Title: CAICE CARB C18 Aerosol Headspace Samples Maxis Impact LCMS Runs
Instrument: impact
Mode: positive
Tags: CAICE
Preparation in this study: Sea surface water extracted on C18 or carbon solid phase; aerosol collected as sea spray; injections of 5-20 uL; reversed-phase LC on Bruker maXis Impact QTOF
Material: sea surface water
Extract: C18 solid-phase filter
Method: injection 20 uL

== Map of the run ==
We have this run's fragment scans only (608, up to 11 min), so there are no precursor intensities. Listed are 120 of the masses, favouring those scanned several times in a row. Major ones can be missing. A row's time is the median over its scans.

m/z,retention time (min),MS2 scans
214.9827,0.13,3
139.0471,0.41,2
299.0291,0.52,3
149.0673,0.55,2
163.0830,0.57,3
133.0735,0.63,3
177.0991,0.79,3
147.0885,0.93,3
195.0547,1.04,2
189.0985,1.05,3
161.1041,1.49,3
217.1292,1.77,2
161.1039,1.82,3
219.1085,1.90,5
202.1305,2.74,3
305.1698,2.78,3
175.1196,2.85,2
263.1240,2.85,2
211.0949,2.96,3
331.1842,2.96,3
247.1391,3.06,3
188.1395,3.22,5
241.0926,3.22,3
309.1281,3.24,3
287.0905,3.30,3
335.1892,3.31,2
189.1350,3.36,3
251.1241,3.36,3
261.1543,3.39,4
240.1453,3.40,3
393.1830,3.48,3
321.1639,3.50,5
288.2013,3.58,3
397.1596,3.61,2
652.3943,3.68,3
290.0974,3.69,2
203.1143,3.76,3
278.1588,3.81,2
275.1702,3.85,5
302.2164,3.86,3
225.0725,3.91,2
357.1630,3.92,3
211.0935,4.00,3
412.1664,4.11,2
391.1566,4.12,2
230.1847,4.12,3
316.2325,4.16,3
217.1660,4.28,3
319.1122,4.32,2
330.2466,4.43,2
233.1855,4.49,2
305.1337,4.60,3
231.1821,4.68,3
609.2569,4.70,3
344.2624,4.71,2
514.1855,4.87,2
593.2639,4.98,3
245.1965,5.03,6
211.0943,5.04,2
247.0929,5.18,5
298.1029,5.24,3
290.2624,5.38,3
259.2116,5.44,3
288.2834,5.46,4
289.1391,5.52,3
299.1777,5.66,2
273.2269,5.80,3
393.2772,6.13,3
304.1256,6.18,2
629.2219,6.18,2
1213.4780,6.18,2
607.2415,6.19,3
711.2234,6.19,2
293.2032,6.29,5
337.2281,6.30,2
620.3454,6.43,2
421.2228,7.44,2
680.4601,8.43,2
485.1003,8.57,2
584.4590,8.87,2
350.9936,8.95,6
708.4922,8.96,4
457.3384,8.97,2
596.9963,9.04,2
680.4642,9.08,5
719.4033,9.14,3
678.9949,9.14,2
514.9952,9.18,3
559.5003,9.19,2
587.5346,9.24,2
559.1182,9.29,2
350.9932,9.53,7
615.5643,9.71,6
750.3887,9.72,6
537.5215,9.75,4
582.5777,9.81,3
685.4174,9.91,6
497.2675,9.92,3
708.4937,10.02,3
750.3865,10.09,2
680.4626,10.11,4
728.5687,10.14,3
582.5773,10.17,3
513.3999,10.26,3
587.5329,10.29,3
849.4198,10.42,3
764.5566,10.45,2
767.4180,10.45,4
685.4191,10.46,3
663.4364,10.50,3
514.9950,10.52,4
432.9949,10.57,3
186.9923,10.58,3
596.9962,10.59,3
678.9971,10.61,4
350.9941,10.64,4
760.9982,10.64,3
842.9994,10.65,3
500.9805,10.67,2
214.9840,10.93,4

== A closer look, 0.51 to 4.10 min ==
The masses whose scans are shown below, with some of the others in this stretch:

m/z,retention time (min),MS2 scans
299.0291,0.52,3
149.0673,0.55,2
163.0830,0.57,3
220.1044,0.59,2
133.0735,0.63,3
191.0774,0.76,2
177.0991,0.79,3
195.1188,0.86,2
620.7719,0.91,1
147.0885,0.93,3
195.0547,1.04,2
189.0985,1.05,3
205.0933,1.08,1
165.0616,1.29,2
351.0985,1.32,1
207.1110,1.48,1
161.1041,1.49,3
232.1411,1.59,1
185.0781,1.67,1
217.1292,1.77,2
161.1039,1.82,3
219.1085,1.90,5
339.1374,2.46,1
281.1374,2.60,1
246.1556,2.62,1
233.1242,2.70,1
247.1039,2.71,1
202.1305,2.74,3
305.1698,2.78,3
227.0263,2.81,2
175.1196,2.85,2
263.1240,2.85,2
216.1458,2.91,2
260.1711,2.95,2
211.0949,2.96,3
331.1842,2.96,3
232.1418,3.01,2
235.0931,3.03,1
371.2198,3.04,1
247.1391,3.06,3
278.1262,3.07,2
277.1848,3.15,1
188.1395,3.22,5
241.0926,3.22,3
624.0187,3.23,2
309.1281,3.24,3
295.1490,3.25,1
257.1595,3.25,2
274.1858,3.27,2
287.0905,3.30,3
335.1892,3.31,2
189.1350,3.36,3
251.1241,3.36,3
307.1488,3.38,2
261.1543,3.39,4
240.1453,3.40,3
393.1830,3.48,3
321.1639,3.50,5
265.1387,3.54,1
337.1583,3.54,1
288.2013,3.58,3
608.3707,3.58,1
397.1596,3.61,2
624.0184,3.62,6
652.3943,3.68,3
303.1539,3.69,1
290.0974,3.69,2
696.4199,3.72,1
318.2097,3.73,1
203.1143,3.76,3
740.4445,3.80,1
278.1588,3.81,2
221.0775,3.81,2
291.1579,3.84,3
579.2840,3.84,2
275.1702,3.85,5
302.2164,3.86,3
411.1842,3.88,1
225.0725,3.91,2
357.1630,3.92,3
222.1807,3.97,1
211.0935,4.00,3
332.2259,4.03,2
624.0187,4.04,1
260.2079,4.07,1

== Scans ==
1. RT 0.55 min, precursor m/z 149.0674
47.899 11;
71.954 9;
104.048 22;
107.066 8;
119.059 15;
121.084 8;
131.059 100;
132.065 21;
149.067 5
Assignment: Likely formula C8H8N2O ([M+H]+, ion C8H9N2O+). (p = 0.87).
Ranked candidates for C8H8N2O [M+H]+: 1H-benzimidazol-2-ylmethanol, OCc1nc2ccccc2[nH]1 (24%); none of these (76%)
Peaks: 131.059 C8H7N2+ (H2O lost); 119.059 C7H7N2+ (CH2O lost)

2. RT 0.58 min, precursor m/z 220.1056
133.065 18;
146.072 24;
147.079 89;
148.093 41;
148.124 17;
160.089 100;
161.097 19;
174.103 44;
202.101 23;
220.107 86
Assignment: Best ion formula, uncertain: C11H14N3O2+.

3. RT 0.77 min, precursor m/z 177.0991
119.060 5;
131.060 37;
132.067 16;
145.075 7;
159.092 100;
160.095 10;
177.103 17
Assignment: Likely formula C10H12N2O ([M+H]+, ion C10H13N2O+). (p = 0.90).
Ranked candidates for C10H12N2O [M+H]+: 3-(1H-benzimidazol-2-yl)propan-1-ol, OCCCc1nc2ccccc2[nH]1 (45%); none of these (55%)
Peaks: 177.103 precursor; 159.092 C10H11N2+ (H2O lost); 145.075 C9H9N2+ (CH4O lost); 131.060 C8H7N2+ (C2H6O lost); 119.060 C7H7N2+ (C3H6O lost)

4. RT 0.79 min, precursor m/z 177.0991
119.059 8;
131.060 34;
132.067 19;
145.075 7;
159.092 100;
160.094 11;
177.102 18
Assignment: Likely formula C10H12N2O ([M+H]+, ion C10H13N2O+). (p = 0.90).
Ranked candidates for C10H12N2O [M+H]+: 3-(1H-benzimidazol-2-yl)propan-1-ol, OCCCc1nc2ccccc2[nH]1 (45%); none of these (55%)
Peaks: 177.102 precursor; 159.092 C10H11N2+ (H2O lost); 145.075 C9H9N2+ (CH4O lost); 131.060 C8H7N2+ (C2H6O lost); 119.059 C7H7N2+ (C3H6O lost)

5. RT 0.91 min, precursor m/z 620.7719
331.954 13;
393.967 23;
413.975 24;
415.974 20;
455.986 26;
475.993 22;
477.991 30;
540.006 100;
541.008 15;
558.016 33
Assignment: Reads as inorganic or metal-containing ion. (p = 0.80)

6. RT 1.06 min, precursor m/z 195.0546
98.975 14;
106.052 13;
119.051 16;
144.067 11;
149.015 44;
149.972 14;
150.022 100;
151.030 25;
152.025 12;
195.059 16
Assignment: Tentative formulas, best first: C11H12ClO+ 0.10. Neutral losses: C2H6O to 149.015.

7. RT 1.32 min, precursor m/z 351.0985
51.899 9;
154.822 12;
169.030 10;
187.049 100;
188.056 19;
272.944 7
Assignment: Tentative formulas, best first: C16H19N2O5S+ 0.15.

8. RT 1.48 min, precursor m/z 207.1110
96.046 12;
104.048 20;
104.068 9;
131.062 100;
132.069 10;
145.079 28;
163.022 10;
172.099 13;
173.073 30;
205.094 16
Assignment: Likely formula C11H14N2O2 ([M+H]+, ion C11H15N2O2+). (p = 0.79).
Ranked candidates for C11H14N2O2 [M+H]+: 2-(2-methoxyethoxymethyl)-1H-benzimidazole, COCCOCc1nc2ccccc2[nH]1 (11%); none of these (89%)
Peaks: 173.073 C10H9N2O+; 131.062 C8H7N2+ (C3H8O2 lost); 104.048 C7H6N+; 96.046 C5H6NO+

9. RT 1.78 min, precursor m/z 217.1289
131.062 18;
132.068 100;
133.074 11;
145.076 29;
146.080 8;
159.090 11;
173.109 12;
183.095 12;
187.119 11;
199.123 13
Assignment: Neutral losses: CH2O to 187.119.

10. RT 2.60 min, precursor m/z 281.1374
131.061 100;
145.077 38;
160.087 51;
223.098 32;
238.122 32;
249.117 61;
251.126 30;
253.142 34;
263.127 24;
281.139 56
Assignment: Neutral losses: H2O to 263.127, CO to 253.142, CH2O to 251.126.

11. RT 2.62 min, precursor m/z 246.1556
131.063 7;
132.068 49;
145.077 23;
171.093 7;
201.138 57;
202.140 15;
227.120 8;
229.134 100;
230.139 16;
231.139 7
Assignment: Best ion formula, uncertain: C14H20N3O+. (p = 0.72).
Ranked candidates for C14H19N3O [M+H]+: NC(=O)CCCCCCc1nc2ccccc2[nH]1 (in silico) (15%); none of these (85%)
Peaks: 229.134 C14H17N2O+ (NH3 lost); 201.138 C13H17N2+ (CH3NO lost); 171.093 C11H11N2+ (C3H9NO lost); 145.077 C9H9N2+

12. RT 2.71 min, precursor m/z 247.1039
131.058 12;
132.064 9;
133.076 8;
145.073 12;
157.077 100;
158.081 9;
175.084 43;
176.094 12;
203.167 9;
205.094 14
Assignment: Best ion formula, uncertain: C13H15N2O3+. A better scan would help confirm this. (p = 0.65).
Peaks: 157.077 C10H9N2+ (C3H6O3 lost); 133.076 C8H9N2+; 132.064 C5H10NO3+

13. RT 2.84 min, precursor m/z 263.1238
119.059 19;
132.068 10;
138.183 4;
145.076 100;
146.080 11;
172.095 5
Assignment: No confident match or formula.

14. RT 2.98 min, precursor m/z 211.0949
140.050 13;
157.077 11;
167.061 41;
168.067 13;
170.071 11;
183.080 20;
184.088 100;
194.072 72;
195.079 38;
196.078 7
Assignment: Tentatively 2,3-Phenazinediamine, Nc1cc2nc3ccccc3nc2cc1N or a related isomer (C12H10N4, [M+H]+). A better scan would help confirm this. (p = 0.52).
Ranked candidates for C12H10N4 [M+H]+: 2,3-Phenazinediamine, Nc1cc2nc3ccccc3nc2cc1N (43%); phenazine-2,8-diamine, Nc1ccc2nc3ccc(N)cc3nc2c1 (5%); phenazine-2,7-diamine, Nc1ccc2nc3cc(N)ccc3nc2c1 (4%); phenazine-1,3-diamine, Nc1cc(N)c2nc3ccccc3nc2c1 (3%); none of these (45%)
Peaks: 194.072 C12H8N3+ (NH3 lost); 184.088 C11H10N3+ (HCN lost); 170.071 C10H8N3+ (C2H3N lost); 167.061 C11H7N2+ (CH4N2 lost); 157.077 C10H9N2+ (C2H2N2 lost); 140.050 C10H6N+ (C2H5N3 lost)

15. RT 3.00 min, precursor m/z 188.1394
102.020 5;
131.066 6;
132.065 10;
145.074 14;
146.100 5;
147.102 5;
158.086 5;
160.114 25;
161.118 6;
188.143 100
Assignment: No annotation.

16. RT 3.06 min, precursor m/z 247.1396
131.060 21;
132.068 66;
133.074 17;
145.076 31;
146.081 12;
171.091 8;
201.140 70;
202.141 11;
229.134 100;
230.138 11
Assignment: Best ion formula, uncertain: C14H19N2O2+. (p = 0.75).
Peaks: 229.134 C14H17N2O+ (H2O lost); 201.140 C13H17N2+ (CH2O2 lost); 171.091 C11H11N2+ (C3H8O2 lost); 145.076 C9H9N2+; 131.060 C8H7N2+

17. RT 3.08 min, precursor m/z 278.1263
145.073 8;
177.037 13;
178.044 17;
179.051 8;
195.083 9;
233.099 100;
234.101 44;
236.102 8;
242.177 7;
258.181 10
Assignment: Best ion formula, uncertain: C15H17N3NaO+. This ion alone may not settle the call. Some main peaks are unassigned, so the spectrum may be mixed.

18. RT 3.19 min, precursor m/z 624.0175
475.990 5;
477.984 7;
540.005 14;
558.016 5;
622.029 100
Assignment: Reads as inorganic or metal-containing ion. A better scan would help confirm this. (p = 0.76)

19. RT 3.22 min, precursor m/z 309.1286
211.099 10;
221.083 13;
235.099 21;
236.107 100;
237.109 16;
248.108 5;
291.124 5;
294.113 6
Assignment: Reads as metal adduct ion. (p = 0.65)

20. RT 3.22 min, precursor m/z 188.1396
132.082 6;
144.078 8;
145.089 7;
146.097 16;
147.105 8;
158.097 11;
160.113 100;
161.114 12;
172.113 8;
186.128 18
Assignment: Likely formula C13H17N ([M+H]+, ion C13H18N+). (p = 0.83).
Peaks: 172.113 C12H14N+ (CH4 lost); 160.113 C11H14N+ (C2H4 lost); 158.097 C11H12N+ (C2H6 lost); 146.097 C10H12N+ (C3H6 lost); 132.082 C9H10N+ (C4H8 lost)

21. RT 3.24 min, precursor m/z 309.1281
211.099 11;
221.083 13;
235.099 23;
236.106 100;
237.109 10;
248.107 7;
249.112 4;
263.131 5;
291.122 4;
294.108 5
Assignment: Reads as metal adduct ion. (p = 0.65)

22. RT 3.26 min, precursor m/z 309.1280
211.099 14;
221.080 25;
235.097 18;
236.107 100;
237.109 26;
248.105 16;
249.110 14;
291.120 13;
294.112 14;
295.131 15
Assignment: Neutral losses: H2O to 291.120, C2H4O2 to 249.110.

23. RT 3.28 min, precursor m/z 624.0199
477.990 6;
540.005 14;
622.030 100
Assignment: Reads as inorganic or metal-containing ion. A better scan would help confirm this. (p = 0.75)

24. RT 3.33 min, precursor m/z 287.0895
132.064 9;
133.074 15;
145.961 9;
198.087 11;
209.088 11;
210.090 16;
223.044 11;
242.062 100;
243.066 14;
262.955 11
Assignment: By mass alone: 132.064 C5H10NO3+.

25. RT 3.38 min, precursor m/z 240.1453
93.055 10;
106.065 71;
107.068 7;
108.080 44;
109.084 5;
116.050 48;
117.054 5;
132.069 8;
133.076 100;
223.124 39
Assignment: Likely Ditolylguanidine, Cc1ccccc1N=C(N)Nc1ccccc1C (C15H17N3, [M+H]+). A better scan would help confirm this. (p = 0.83).
Ranked candidates for C15H17N3 [M+H]+: Ditolylguanidine, Cc1ccccc1N=C(N)Nc1ccccc1C (83%); none of these (17%)
Peaks: 223.124 C15H15N2+ (NH3 lost); 133.076 C8H9N2+ from *C(N)=Nc1ccccc1C; 116.050 C8H6N+; 108.080 C7H10N+ from *Nc1ccccc1C; 106.065 C7H8N+ from *Nc1ccccc1C

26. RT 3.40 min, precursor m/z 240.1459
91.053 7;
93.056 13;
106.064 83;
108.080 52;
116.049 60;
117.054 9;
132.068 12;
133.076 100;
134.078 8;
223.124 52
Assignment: Likely Ditolylguanidine, Cc1ccccc1N=C(N)Nc1ccccc1C (C15H17N3, [M+H]+). A better scan would help confirm this. (p = 0.78).
Ranked candidates for C15H17N3 [M+H]+: Ditolylguanidine, Cc1ccccc1N=C(N)Nc1ccccc1C (78%); none of these (22%)
Peaks: 223.124 C15H15N2+ (NH3 lost); 133.076 C8H9N2+ from *C(N)=Nc1ccccc1C; 116.049 C8H6N+; 108.080 C7H10N+ from *Nc1ccccc1C; 106.064 C7H8N+ from *Nc1ccccc1C; 91.053 C7H7+ from *c1ccccc1C

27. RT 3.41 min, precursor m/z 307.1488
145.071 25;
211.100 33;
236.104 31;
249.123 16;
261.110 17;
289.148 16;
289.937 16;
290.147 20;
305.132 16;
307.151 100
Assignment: Neutral losses: C2H6O to 261.110.

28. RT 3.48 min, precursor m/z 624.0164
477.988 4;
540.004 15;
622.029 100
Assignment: Reads as inorganic or metal-containing ion. A better scan would help confirm this. (p = 0.68)

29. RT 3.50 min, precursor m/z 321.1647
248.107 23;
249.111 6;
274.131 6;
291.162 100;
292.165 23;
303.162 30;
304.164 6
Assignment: Reads as metal adduct ion. (p = 0.63)

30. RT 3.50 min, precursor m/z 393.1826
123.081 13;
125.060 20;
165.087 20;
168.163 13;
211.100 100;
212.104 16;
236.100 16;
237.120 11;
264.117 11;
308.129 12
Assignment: Tentative formulas, best first: C20H29N2O4S+ 0.14.

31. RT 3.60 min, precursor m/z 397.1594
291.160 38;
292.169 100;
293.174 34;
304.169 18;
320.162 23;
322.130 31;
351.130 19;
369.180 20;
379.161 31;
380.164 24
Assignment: Tentative formulas, best first: C18H25N2O8+ 0.14. Neutral losses: C2H5NO2 to 322.130.

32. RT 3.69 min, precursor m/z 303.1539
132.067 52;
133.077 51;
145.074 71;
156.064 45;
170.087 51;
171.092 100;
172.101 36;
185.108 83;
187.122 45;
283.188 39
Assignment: Tentative formulas, best first: C13H23N2O6+ 0.16.

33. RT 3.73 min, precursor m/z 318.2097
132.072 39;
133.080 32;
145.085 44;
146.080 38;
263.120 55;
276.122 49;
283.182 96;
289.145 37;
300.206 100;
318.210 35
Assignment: By mass alone: 146.080 C6H12NO3+.

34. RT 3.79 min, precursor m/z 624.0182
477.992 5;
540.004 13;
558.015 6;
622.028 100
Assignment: Reads as inorganic or metal-containing ion. A better scan would help confirm this. (p = 0.76)

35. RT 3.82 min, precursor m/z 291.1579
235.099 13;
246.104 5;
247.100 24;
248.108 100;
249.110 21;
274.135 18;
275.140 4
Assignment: Likely formula C18H18N4 ([M+H]+, ion C18H19N4+). (p = 0.76).
Ranked candidates for C18H18N4 [M+H]+: spiro[1,3-dihydroimidazo[4,5-b]phenazine-2,1'-cyclohexane], c1ccc2nc3cc4c(cc3nc2c1)NC1(CCCCC1)N4 (23%); none of these (77%)
Peaks: 274.135 C18H16N3+ (NH3 lost); 247.100 C15H11N4+ (C3H8 lost); 246.104 C16H12N3+ (C2H7N lost); 235.099 C14H11N4+ (C4H8 lost)

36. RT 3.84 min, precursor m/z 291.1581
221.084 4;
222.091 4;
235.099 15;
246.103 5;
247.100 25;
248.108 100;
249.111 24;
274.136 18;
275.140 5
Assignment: Likely formula C18H18N4 ([M+H]+, ion C18H19N4+). (p = 0.76).
Ranked candidates for C18H18N4 [M+H]+: spiro[1,3-dihydroimidazo[4,5-b]phenazine-2,1'-cyclohexane], c1ccc2nc3cc4c(cc3nc2c1)NC1(CCCCC1)N4 (23%); none of these (77%)
Peaks: 274.136 C18H16N3+ (NH3 lost); 247.100 C15H11N4+ (C3H8 lost); 246.103 C16H12N3+ (C2H7N lost); 235.099 C14H11N4+ (C4H8 lost); 221.084 C13H9N4+ (C5H10 lost)

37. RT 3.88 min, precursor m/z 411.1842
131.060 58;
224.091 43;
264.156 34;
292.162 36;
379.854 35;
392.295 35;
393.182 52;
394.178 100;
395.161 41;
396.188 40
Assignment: Unknown.

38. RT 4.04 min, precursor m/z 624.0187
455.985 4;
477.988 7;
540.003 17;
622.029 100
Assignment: Reads as inorganic or metal-containing ion. A better scan would help confirm this. (p = 0.78)

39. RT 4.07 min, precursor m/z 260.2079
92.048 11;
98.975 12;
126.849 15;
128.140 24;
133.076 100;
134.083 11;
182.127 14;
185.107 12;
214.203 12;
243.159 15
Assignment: Tentative formulas, best first: C16H26N3+ 0.09. Neutral losses: CH2O2 to 214.203.

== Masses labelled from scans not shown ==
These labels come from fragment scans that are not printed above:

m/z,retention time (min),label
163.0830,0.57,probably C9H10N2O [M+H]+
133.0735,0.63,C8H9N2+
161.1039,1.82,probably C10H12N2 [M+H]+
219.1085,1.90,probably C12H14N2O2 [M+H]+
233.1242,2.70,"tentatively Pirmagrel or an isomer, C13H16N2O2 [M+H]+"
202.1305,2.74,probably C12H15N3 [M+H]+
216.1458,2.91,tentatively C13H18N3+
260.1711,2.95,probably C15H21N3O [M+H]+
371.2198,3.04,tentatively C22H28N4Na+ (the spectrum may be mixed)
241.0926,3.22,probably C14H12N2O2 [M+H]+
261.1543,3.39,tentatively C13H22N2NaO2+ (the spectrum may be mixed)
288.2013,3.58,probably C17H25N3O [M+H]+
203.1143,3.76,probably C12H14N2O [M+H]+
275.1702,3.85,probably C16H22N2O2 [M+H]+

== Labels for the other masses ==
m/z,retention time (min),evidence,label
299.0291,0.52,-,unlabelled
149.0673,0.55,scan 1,probably C8H8N2O [M+H]+
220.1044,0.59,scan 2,tentatively C11H14N3O2+
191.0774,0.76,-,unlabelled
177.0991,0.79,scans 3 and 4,probably C10H12N2O [M+H]+
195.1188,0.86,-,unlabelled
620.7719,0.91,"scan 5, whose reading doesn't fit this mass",unlabelled
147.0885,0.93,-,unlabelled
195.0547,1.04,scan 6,unlabelled
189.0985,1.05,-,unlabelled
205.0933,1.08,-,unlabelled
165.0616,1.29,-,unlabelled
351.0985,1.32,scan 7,unlabelled
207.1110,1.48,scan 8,probably C11H14N2O2 [M+H]+
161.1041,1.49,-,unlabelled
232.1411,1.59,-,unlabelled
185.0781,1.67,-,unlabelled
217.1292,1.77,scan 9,unlabelled
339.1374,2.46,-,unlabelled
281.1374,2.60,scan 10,unlabelled
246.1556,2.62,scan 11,tentatively C14H20N3O+
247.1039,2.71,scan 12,tentatively C13H15N2O3+
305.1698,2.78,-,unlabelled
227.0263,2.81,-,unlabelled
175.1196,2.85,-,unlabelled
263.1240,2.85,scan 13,unlabelled
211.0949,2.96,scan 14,"tentatively 2,3-Phenazinediamine or an isomer, C12H10N4 [M+H]+"
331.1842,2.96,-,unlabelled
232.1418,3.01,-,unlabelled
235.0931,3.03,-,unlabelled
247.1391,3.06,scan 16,tentatively C14H19N2O2+
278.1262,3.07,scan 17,tentatively C15H17N3NaO+ (the spectrum may be mixed)
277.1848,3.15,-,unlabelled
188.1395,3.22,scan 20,probably C13H17N [M+H]+
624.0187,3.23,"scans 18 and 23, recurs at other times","probably an inorganic or metal-containing ion (perhaps background, or a peak's tail)"
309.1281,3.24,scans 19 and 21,probably a metal adduct ion
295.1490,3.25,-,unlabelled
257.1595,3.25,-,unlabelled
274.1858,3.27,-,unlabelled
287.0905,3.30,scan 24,unlabelled
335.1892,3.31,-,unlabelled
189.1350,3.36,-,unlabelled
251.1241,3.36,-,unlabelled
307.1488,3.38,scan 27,unlabelled
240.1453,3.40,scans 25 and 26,"likely Ditolylguanidine, C15H17N3 [M+H]+, usually a lab contaminant"
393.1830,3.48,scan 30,unlabelled
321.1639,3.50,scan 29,probably a metal adduct ion
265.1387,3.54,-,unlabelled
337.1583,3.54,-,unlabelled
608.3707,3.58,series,"likely an ethoxylated polymer, in a series 44.026 Da apart in neutral mass"
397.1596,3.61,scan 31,unlabelled
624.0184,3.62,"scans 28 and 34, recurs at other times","probably an inorganic or metal-containing ion (perhaps background, or a peak's tail)"
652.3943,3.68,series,"likely an ethoxylated polymer, in a series 44.026 Da apart in neutral mass"
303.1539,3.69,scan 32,unlabelled
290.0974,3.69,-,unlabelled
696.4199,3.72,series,"likely an ethoxylated polymer, in a series 44.026 Da apart in neutral mass"
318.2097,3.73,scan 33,unlabelled
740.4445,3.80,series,"likely an ethoxylated polymer, in a series 44.026 Da apart in neutral mass"
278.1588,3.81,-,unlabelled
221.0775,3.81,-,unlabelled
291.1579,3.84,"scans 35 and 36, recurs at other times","probably C18H18N4 [M+H]+ (perhaps background, or a peak's tail)"
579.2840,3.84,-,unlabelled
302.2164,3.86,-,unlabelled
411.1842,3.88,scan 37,unlabelled
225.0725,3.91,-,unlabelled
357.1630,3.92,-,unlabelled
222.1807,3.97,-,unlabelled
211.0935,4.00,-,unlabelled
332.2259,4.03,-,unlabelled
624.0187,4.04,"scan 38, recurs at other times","probably an inorganic or metal-containing ion (perhaps background, or a peak's tail)"
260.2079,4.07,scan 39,unlabelled